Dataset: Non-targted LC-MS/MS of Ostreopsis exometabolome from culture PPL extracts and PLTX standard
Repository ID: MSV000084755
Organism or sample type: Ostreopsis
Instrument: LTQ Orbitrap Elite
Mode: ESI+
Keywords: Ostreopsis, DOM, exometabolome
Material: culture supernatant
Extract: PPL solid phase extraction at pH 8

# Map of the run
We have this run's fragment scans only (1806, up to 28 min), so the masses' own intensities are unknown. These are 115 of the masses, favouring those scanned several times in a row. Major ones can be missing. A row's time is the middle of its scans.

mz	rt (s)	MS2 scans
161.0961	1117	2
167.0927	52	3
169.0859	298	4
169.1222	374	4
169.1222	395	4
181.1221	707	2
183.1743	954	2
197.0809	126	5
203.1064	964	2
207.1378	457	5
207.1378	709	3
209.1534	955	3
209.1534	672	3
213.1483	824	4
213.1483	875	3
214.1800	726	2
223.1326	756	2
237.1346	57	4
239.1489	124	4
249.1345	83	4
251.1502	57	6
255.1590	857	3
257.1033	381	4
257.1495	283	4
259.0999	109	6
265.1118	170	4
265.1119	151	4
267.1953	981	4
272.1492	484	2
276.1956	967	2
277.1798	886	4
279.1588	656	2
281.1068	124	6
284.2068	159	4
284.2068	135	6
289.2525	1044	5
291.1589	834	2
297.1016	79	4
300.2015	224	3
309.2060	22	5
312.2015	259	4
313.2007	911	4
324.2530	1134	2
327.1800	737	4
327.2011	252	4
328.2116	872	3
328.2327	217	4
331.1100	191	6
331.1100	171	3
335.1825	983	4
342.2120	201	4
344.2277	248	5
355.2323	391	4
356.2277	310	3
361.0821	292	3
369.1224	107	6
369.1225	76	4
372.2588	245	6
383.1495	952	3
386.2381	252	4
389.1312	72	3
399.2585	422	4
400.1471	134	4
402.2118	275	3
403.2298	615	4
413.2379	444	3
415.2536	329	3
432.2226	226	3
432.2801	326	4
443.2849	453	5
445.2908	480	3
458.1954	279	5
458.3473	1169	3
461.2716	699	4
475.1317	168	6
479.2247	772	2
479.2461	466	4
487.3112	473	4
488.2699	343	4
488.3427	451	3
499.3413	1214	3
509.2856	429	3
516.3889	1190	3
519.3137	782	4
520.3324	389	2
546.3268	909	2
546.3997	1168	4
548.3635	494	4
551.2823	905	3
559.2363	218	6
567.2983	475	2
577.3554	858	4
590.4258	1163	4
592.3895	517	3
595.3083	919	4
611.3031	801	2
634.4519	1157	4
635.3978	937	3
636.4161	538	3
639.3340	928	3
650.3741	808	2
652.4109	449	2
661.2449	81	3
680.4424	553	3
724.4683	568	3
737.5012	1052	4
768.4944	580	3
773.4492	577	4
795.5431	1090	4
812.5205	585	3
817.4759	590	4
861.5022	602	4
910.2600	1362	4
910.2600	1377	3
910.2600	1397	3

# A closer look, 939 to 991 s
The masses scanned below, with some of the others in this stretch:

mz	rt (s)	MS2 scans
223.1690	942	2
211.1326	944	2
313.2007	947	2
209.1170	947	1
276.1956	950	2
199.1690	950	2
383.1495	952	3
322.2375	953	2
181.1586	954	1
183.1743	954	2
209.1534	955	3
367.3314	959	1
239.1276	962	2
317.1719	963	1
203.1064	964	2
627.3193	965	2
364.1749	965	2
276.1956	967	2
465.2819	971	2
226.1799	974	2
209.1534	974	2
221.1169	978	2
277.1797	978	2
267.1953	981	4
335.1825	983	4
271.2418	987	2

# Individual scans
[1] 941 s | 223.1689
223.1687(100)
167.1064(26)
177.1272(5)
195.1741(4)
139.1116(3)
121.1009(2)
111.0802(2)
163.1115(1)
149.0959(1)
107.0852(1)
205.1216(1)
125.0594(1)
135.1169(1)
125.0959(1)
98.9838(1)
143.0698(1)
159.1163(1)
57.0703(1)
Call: Composition C14H23O2+; not identified further.
Peaks: m/z 107.0852 C8H11+ (loss of C6H12O2); m/z 111.0802 C7H11O+ (loss of C7H12O); m/z 121.1009 C9H13+ (loss of C5H10O2); m/z 139.1116 C9H15O+ (loss of C5H8O); m/z 149.0959 C10H13O+ (loss of C4H10O); m/z 163.1115 C11H15O+ (loss of C3H8O); m/z 167.1064 C10H15O2+ (loss of C4H8); m/z 177.1272 C12H17O+ (loss of C2H6O); m/z 195.1741 C13H23O+ (loss of CO); m/z 223.1687 precursor

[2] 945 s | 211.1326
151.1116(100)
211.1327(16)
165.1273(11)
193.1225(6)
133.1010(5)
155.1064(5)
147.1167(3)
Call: C12H19O3+; most likely C12H18O3 as [M+H]+. No structure assigned.
Structure candidates for C12H18O3 [M+H]+, most likely first: Jasmonic acid, CCC=CCC1C(=O)CCC1CC(=O)O: 18%; CCCc1oc(CCC(=O)O)c(C)c1C (in silico): 9%; other: 73%
Peaks: m/z 133.1010 C10H13+ (loss of C2H6O3); m/z 151.1116 C10H15O+ (loss of C2H4O2); m/z 155.1064 C9H15O2+ (loss of C3H4O); m/z 165.1273 C11H17O+ (loss of CH2O2); m/z 193.1225 C12H17O2+ (loss of H2O); m/z 211.1327 precursor

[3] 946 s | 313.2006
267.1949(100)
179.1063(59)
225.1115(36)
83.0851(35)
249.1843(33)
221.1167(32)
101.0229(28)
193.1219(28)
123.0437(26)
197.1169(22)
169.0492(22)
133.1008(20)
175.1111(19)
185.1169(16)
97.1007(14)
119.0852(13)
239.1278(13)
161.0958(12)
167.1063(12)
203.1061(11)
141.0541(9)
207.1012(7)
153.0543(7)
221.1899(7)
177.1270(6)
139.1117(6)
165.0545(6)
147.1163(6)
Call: Composition C17H29O5+; not identified further.
Peaks: m/z 83.0851 C6H11+; m/z 97.1007 C7H13+; m/z 101.0229 C4H5O3+; m/z 119.0852 C9H11+ (loss of C8H18O5); m/z 123.0437 C7H7O2+ (loss of C10H22O3); m/z 133.1008 C10H13+ (loss of C7H16O5); m/z 139.1117 C9H15O+ (loss of C8H14O4); m/z 141.0541 C7H9O3+ (loss of C10H20O2); m/z 147.1163 C11H15+ (loss of C6H14O5); m/z 153.0543 C8H9O3+ (loss of C9H20O2); m/z 161.0958 C11H13O+; m/z 165.0545 C9H9O3+; m/z 167.1063 C10H15O2+ (loss of C7H14O3); m/z 169.0492 C8H9O4+ (loss of C9H20O); m/z 177.1270 C12H17O+ (loss of C5H12O4); m/z 179.1063 C11H15O2+ (loss of C6H14O3); m/z 185.1169 C10H17O3+ (loss of C7H12O2); m/z 193.1219 C12H17O2+ (loss of C5H12O3); m/z 197.1169 C11H17O3+ (loss of C6H12O2); m/z 221.1899 C15H25O+ (loss of C2H4O4); m/z 225.1115 C12H17O4+ (loss of C5H12O); m/z 239.1278 C13H19O4+ (loss of C4H10O); m/z 249.1843 C16H25O2+ (loss of CH2O2 + H2O); m/z 267.1949 C16H27O3+ (loss of CH2O2)

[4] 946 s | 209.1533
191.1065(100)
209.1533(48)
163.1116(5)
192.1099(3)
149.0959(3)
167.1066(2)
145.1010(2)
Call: Composition C13H21O2+; not identified further. Much of the strong signal is not assigned to this ion.

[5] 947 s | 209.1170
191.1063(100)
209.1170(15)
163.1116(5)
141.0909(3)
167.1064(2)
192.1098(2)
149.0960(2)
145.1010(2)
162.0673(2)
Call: C12H17O3+; most likely C12H16O3 as [M+H]+. No structure assigned.
Peaks: m/z 163.1116 C11H15O+ (loss of CH2O2); m/z 191.1063 C12H15O2+ (loss of H2O); m/z 209.1170 precursor

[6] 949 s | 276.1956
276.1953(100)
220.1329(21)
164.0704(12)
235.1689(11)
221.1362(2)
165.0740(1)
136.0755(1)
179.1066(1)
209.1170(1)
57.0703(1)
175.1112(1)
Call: Composition C17H26NO2+; not identified further.
Peaks: m/z 136.0755 C8H10NO+ (loss of C9H16O); m/z 164.0704 C9H10NO2+ (loss of C8H16); m/z 220.1329 C13H18NO2+ (loss of C4H8); m/z 235.1689 C15H23O2+ (loss of C2H3N); m/z 276.1953 precursor

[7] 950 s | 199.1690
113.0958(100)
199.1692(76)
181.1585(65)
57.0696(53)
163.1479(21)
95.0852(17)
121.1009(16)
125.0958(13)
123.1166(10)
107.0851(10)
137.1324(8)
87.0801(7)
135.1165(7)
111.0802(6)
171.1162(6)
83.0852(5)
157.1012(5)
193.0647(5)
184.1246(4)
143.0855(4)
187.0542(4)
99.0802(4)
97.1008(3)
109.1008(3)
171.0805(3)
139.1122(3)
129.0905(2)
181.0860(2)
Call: Composition C12H23O2+; not identified further.
Peaks: m/z 57.0696 C4H9+ (loss of C8H14O2); m/z 83.0852 C6H11+ (loss of C6H12O2); m/z 87.0801 C5H11O+ (loss of C7H12O); m/z 95.0852 C7H11+ (loss of C5H12O2); m/z 107.0851 C8H11+; m/z 111.0802 C7H11O+ (loss of C5H12O); m/z 113.0958 C7H13O+ (loss of C5H10O); m/z 121.1009 C9H13+; m/z 123.1166 C9H15+ (loss of C3H8O2); m/z 125.0958 C8H13O+ (loss of C4H10O); m/z 135.1165 C10H15+; m/z 137.1324 C10H17+ (loss of C2H6O2); m/z 163.1479 C12H19+ (loss of 2 H2O); m/z 181.1585 C12H21O+ (loss of H2O); m/z 199.1692 precursor

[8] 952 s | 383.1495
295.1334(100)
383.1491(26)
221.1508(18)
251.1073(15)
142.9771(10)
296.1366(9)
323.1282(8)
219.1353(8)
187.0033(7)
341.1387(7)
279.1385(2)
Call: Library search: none. No confident formula. Losses from the precursor: C5H8O4 to 251.1073.

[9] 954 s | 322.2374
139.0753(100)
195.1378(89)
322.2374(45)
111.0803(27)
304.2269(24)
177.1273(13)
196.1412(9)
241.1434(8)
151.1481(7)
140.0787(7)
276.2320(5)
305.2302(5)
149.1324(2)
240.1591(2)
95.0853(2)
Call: C19H32NO3+; most likely C19H31NO3 as [M+H]+. No structure assigned.
Peaks: m/z 111.0803 C7H11O+; m/z 139.0753 C8H11O2+ (loss of C11H21NO); m/z 151.1481 C11H19+ (loss of C8H13NO3); m/z 177.1273 C12H17O+ (loss of C7H15NO2); m/z 195.1378 C12H19O2+ (loss of C7H13NO); m/z 276.2320 C18H30NO+ (loss of CH2O2); m/z 304.2269 C19H30NO2+ (loss of H2O); m/z 322.2374 precursor

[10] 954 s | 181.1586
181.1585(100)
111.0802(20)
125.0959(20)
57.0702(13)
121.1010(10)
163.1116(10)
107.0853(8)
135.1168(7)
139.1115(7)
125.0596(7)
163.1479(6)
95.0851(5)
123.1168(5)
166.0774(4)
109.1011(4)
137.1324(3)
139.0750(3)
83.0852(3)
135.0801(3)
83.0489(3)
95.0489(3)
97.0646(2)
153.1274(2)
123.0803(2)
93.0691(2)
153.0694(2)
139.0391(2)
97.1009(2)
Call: Composition C12H21O+; not identified further.
Peaks: m/z 57.0702 C4H9+ (loss of C8H12O); m/z 83.0489 C5H7O+ (loss of C7H14); m/z 83.0852 C6H11+ (loss of C6H10O); m/z 93.0691 C7H9+ (loss of C5H12O); m/z 95.0489 C6H7O+ (loss of C6H14); m/z 95.0851 C7H11+ (loss of C5H10O); m/z 97.0646 C6H9O+ (loss of C6H12); m/z 97.1009 C7H13+ (loss of C5H8O); m/z 107.0853 C8H11+ (loss of C4H10O); m/z 109.1011 C8H13+ (loss of C4H8O); m/z 111.0802 C7H11O+ (loss of C5H10); m/z 121.1010 C9H13+ (loss of C3H8O); m/z 123.0803 C8H11O+ (loss of C4H10); m/z 123.1168 C9H15+ (loss of C3H6O); m/z 125.0959 C8H13O+ (loss of C4H8); m/z 135.1168 C10H15+ (loss of C2H6O); m/z 137.1324 C10H17+ (loss of C2H4O); m/z 139.1115 C9H15O+ (loss of C3H6); m/z 153.1274 C10H17O+ (loss of C2H4); m/z 163.1479 C12H19+ (loss of H2O); m/z 181.1585 precursor

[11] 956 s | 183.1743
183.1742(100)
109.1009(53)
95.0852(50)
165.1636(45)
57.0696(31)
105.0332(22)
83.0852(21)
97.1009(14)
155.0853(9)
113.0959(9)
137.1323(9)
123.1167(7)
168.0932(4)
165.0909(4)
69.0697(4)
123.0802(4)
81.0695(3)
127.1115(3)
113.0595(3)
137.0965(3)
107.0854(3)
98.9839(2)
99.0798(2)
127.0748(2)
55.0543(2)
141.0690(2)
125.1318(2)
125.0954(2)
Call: C12H23O+; most likely C12H22O as [M+H]+. No structure assigned.
Peaks: m/z 57.0696 C4H9+ (loss of C8H14O); m/z 69.0697 C5H9+ (loss of C7H14O); m/z 81.0695 C6H9+ (loss of C6H14O); m/z 83.0852 C6H11+ (loss of C6H12O); m/z 95.0852 C7H11+ (loss of C5H12O); m/z 97.1009 C7H13+ (loss of C5H10O); m/z 109.1009 C8H13+ (loss of C4H10O); m/z 113.0959 C7H13O+ (loss of C5H10); m/z 123.1167 C9H15+ (loss of C3H8O); m/z 127.1115 C8H15O+ (loss of C4H8); m/z 137.1323 C10H17+ (loss of C2H6O); m/z 165.1636 C12H21+ (loss of H2O); m/z 183.1742 precursor

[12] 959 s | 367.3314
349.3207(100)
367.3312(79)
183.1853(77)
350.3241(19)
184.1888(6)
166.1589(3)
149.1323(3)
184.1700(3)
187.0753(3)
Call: [M+H]+ of C22H42N2O2; best candidate, uncertain: 1,13-diazacyclotetracosane-2,14-dione, O=C1CCCCCCCCCCNC(=O)CCCCCCCCCCN1.
Structure candidates for C22H42N2O2 [M+H]+, most likely first: 1,13-diazacyclotetracosane-2,14-dione, O=C1CCCCCCCCCCNC(=O)CCCCCCCCCCN1: 56%; other: 44%
Peaks: m/z 183.1853 C11H23N2+ (loss of C11H20O2); m/z 349.3207 C22H41N2O+ (loss of H2O); m/z 367.3312 precursor

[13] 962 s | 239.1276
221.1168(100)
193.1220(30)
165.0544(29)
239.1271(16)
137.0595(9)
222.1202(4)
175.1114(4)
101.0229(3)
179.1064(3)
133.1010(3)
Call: Composition C13H19O4+; not identified further.
Peaks: m/z 137.0595 C8H9O2+ (loss of C5H10O2); m/z 165.0544 C9H9O3+ (loss of C4H10O); m/z 193.1220 C12H17O2+ (loss of CH2O2); m/z 221.1168 C13H17O3+ (loss of H2O); m/z 239.1271 precursor

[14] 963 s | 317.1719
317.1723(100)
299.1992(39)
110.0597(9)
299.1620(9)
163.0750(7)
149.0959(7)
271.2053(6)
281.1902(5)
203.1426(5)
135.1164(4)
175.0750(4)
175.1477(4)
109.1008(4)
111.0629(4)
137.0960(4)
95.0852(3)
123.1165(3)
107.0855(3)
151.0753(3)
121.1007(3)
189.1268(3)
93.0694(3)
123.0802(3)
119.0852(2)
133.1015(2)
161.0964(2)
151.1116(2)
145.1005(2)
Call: C17H26NaO4+; most likely C17H26O4 as [M+Na]+. No structure assigned.

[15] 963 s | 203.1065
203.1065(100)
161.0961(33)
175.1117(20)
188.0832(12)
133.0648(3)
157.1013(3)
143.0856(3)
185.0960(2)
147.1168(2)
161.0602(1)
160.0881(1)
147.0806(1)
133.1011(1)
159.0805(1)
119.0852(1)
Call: Composition C13H15O2+; not identified further.
Peaks: m/z 133.0648 C9H9O+ (loss of C4H6O); m/z 143.0856 C11H11+ (loss of C2H4O2); m/z 147.1168 C11H15+ (loss of C2O2); m/z 157.1013 C12H13+ (loss of CH2O2); m/z 161.0602 C10H9O2+ (loss of C3H6); m/z 161.0961 C11H13O+ (loss of C2H2O); m/z 175.1117 C12H15O+ (loss of CO); m/z 185.0960 C13H13O+ (loss of H2O); m/z 188.0832 C12H12O2+•; m/z 203.1065 precursor

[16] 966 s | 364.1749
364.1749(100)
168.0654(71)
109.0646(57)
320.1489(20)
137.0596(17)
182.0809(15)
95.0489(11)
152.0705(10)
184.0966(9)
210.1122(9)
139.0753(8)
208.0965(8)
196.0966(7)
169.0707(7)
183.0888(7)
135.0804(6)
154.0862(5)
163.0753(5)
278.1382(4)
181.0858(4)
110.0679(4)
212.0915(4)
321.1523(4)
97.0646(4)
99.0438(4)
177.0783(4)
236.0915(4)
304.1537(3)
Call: Composition C19H26NO6+; not identified further.
Peaks: m/z 95.0489 C6H7O+; m/z 97.0646 C6H9O+; m/z 99.0438 C5H7O2+; m/z 109.0646 C7H9O+; m/z 135.0804 C9H11O+; m/z 137.0596 C8H9O2+; m/z 139.0753 C8H11O2+; m/z 152.0705 C8H10NO2+; m/z 154.0862 C8H12NO2+; m/z 163.0753 C10H11O2+; m/z 168.0654 C8H10NO3+ (loss of C11H16O3); m/z 181.0858 C10H13O3+ (loss of C9H13NO3); m/z 182.0809 C9H12NO3+ (loss of C10H14O3); m/z 184.0966 C9H14NO3+ (loss of C10H12O3); m/z 196.0966 C10H14NO3+ (loss of C9H12O3); m/z 208.0965 C11H14NO3+ (loss of C8H12O3); m/z 210.1122 C11H16NO3+ (loss of C8H10O3); m/z 212.0915 C10H14NO4+ (loss of C9H12O2); m/z 236.0915 C12H14NO4+ (loss of C7H12O2); m/z 278.1382 C15H20NO4+ (loss of C4H6O2); m/z 304.1537 C17H22NO4+ (loss of C2H4O2); m/z 320.1489 C17H22NO5+ (loss of C2H4O); m/z 364.1749 precursor

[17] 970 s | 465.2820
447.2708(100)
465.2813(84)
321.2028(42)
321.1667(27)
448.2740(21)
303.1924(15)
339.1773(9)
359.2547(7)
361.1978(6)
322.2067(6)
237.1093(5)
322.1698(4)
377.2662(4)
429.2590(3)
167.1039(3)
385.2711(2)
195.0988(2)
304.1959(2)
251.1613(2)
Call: C24H42NaO7+; most likely C24H42O7 as [M+Na]+. No structure assigned.
Peaks: m/z 237.1093 C11H18NaO4+; m/z 303.1924 C17H28NaO3+ (loss of C7H14O4); m/z 321.1667 C16H26NaO5+ (loss of C8H16O2); m/z 321.2028 C17H30NaO4+ (loss of C7H12O3); m/z 339.1773 C16H28NaO6+ (loss of C8H14O); m/z 359.2547 C21H36NaO3+ (loss of C3H6O4); m/z 361.1978 C19H30NaO5+ (loss of C5H12O2); m/z 447.2708 C24H40NaO6+ (loss of H2O); m/z 465.2813 precursor

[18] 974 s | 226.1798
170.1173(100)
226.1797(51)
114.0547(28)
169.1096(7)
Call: C13H24NO2+; most likely C13H23NO2 as [M+H]+. No structure assigned.
Peaks: m/z 114.0547 C5H8NO2+ (loss of C8H16); m/z 170.1173 C9H16NO2+ (loss of C4H8); m/z 226.1797 precursor

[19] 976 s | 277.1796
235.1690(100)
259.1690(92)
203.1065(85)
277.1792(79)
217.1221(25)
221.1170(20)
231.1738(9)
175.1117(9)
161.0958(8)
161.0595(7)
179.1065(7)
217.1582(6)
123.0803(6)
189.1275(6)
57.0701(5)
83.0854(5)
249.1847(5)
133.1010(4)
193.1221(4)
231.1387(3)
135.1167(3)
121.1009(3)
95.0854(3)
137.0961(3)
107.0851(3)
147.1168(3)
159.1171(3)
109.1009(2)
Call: Composition C17H25O3+; not identified further.
Peaks: m/z 57.0701 C4H9+; m/z 83.0854 C6H11+ (loss of C11H14O3); m/z 123.0803 C8H11O+ (loss of C9H14O2); m/z 161.0595 C10H9O2+ (loss of C7H16O); m/z 161.0958 C11H13O+ (loss of C6H12O2); m/z 175.1117 C12H15O+ (loss of C5H10O2); m/z 179.1065 C11H15O2+ (loss of C6H10O); m/z 189.1275 C13H17O+ (loss of C4H8O2); m/z 203.1065 C13H15O2+ (loss of C4H10O); m/z 217.1221 C14H17O2+ (loss of C3H8O); m/z 217.1582 C15H21O+ (loss of C2H4O2); m/z 221.1170 C13H17O3+ (loss of C4H8); m/z 231.1738 C16H23O+ (loss of CH2O2); m/z 235.1690 C15H23O2+ (loss of C2H2O); m/z 249.1847 C16H25O2+ (loss of CO); m/z 259.1690 C17H23O2+ (loss of H2O); m/z 277.1792 precursor

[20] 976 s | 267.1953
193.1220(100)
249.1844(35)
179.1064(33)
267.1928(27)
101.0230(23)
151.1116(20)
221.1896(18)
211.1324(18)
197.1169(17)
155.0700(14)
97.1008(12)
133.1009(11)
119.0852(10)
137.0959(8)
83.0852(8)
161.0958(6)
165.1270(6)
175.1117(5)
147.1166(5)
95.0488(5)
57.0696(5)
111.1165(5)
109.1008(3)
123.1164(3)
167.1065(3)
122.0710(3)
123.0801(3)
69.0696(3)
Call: Composition C16H27O3+; not identified further.
Peaks: m/z 57.0696 C4H9+; m/z 83.0852 C6H11+ (loss of C10H16O3); m/z 95.0488 C6H7O+ (loss of C10H20O2); m/z 97.1008 C7H13+ (loss of C9H14O3); m/z 101.0230 C4H5O3+ (loss of C12H22); m/z 111.1165 C8H15+ (loss of C8H12O3); m/z 119.0852 C9H11+ (loss of C7H16O3); m/z 133.1009 C10H13+ (loss of C6H14O3); m/z 137.0959 C9H13O+ (loss of C7H14O2); m/z 147.1166 C11H15+ (loss of C5H12O3); m/z 151.1116 C10H15O+ (loss of C6H12O2); m/z 155.0700 C8H11O3+ (loss of C8H16); m/z 165.1270 C11H17O+ (loss of C5H10O2); m/z 179.1064 C11H15O2+ (loss of C5H12O); m/z 193.1220 C12H17O2+ (loss of C4H10O); m/z 197.1169 C11H17O3+ (loss of C5H10); m/z 211.1324 C12H19O3+ (loss of C4H8); m/z 221.1896 C15H25O+ (loss of CH2O2); m/z 249.1844 C16H25O2+ (loss of H2O); m/z 267.1928 precursor

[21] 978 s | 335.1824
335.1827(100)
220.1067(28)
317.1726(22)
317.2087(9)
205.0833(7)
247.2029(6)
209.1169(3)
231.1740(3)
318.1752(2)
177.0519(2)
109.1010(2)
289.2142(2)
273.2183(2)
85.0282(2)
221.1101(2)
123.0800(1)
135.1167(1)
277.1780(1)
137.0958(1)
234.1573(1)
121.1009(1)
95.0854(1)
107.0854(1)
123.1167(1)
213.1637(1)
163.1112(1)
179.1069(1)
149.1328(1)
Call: C17H28NaO5+; most likely C17H28O5 as [M+Na]+. No structure assigned.
Peaks: m/z 85.0282 C4H5O2+; m/z 109.1010 C8H13+; m/z 121.1009 C9H13+; m/z 123.0800 C8H11O+; m/z 135.1167 C10H15+; m/z 137.0958 C9H13O+ (loss of C8H15NaO4); m/z 177.0519 C8H10NaO3+ (loss of C9H18O2); m/z 205.0833 C10H14NaO3+ (loss of C7H14O2); m/z 209.1169 C12H17O3+ (loss of C5H11NaO2); m/z 231.1740 C16H23O+; m/z 247.2029 C15H28NaO+ (loss of C2O4); m/z 277.1780 C15H26NaO3+ (loss of C2H2O2); m/z 317.1726 C17H26NaO4+ (loss of H2O); m/z 335.1827 precursor

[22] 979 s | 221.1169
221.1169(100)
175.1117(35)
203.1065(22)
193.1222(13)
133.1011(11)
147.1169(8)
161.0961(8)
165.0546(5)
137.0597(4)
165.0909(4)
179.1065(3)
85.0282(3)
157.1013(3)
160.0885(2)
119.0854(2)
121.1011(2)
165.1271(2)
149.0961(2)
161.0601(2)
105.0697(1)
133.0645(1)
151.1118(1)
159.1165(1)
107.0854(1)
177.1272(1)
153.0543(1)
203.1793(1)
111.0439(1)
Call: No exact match. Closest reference: Terrecyclic Acid, C=C1C(=O)CC2C3CCC(C(=O)O)C12CC3(C)C ([M+H]+ 249.1485), shifted by -28.0313 (-C2H4). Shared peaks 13, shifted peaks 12. Formula C13H16O3, [M+H]+. Treat the relationship as a lead only.
Peaks: m/z 105.0697 C8H9+ (loss of C5H8O3); m/z 107.0854 C8H11+ (loss of C5H6O3); m/z 119.0854 C9H11+ (loss of C4H6O3); m/z 121.1011 C9H13+ (loss of C4H4O3); m/z 133.0645 C9H9O+ (loss of C4H8O2); m/z 133.1011 C10H13+ (loss of C3H4O3); m/z 137.0597 C8H9O2+ (loss of C5H8O); m/z 147.1169 C11H15+ (loss of C2H2O3); m/z 149.0961 C10H13O+ (loss of C3H4O2); m/z 157.1013 C12H13+ (loss of CH2O2 + H2O); m/z 159.1165 C12H15+ (loss of CH2O3); m/z 161.0961 C11H13O+ (loss of C2H4O2); m/z 165.0546 C9H9O3+ (loss of C4H8); m/z 165.0909 C10H13O2+ (loss of C3H4O); m/z 175.1117 C12H15O+ (loss of CH2O2); m/z 177.1272 C12H17O+ (loss of CO2); m/z 179.1065 C11H15O2+ (loss of C2H2O); m/z 193.1222 C12H17O2+ (loss of CO); m/z 203.1065 C13H15O2+ (loss of H2O); m/z 221.1169 precursor

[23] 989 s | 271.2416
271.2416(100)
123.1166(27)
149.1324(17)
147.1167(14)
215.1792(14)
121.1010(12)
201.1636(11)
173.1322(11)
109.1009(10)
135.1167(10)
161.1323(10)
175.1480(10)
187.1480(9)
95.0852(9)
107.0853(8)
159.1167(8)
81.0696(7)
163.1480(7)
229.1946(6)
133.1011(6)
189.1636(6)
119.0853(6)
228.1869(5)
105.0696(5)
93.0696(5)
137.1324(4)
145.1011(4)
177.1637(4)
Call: Composition C20H31+; not identified further.
Peaks: m/z 81.0696 C6H9+ (loss of C14H22); m/z 93.0696 C7H9+ (loss of C13H22); m/z 95.0852 C7H11+ (loss of C13H20); m/z 105.0696 C8H9+ (loss of C12H22); m/z 107.0853 C8H11+ (loss of C12H20); m/z 109.1009 C8H13+ (loss of C12H18); m/z 119.0853 C9H11+ (loss of C11H20); m/z 121.1010 C9H13+ (loss of C11H18); m/z 123.1166 C9H15+ (loss of C11H16); m/z 133.1011 C10H13+ (loss of C10H18); m/z 135.1167 C10H15+ (loss of C10H16); m/z 137.1324 C10H17+ (loss of C10H14); m/z 145.1011 C11H13+ (loss of C9H18); m/z 147.1167 C11H15+ (loss of C9H16); m/z 149.1324 C11H17+ (loss of C9H14); m/z 159.1167 C12H15+ (loss of C8H16); m/z 161.1323 C12H17+ (loss of C8H14); m/z 163.1480 C12H19+ (loss of C8H12); m/z 173.1322 C13H17+ (loss of C7H14); m/z 175.1480 C13H19+ (loss of C7H12); m/z 177.1637 C13H21+ (loss of C7H10); m/z 187.1480 C14H19+ (loss of C6H12); m/z 189.1636 C14H21+ (loss of C6H10); m/z 201.1636 C15H21+ (loss of C5H10); m/z 215.1792 C16H23+ (loss of C4H8); m/z 228.1869 C17H24+•; m/z 229.1946 C17H25+ (loss of C3H6); m/z 271.2416 precursor

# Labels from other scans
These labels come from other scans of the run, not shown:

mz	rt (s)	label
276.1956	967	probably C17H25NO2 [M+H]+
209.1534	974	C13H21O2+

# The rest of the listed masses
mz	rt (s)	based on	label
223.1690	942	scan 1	C14H23O2+
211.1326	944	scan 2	probably C12H18O3 [M+H]+
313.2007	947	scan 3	C17H29O5+
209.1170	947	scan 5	probably C12H16O3 [M+H]+
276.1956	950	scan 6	C17H26NO2+
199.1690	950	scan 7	C12H23O2+
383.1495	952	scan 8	unassigned
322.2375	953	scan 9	probably C19H31NO3 [M+H]+
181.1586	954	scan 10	C12H21O+
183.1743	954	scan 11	probably C12H22O [M+H]+
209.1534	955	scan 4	probably C13H21O2+ (the spectrum may be mixed)
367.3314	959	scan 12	tentatively 1,13-diazacyclotetracosane-2,14-dione, C22H42N2O2 [M+H]+, usually a lab contaminant
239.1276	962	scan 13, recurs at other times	C13H19O4+ (perhaps background, or a peak's tail)
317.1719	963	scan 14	probably C17H26O4 [M+Na]+
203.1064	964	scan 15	C13H15O2+
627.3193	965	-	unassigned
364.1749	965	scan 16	C19H26NO6+
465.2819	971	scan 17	probably C24H42O7 [M+Na]+
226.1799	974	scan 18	probably C13H23NO2 [M+H]+
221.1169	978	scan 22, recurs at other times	probably C13H16O3 [M+H]+ (perhaps background, or a peak's tail)
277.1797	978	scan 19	C17H25O3+
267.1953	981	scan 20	C16H27O3+
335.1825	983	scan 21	probably C17H28O5 [M+Na]+
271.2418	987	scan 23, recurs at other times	C20H31+ (perhaps background, or a peak's tail)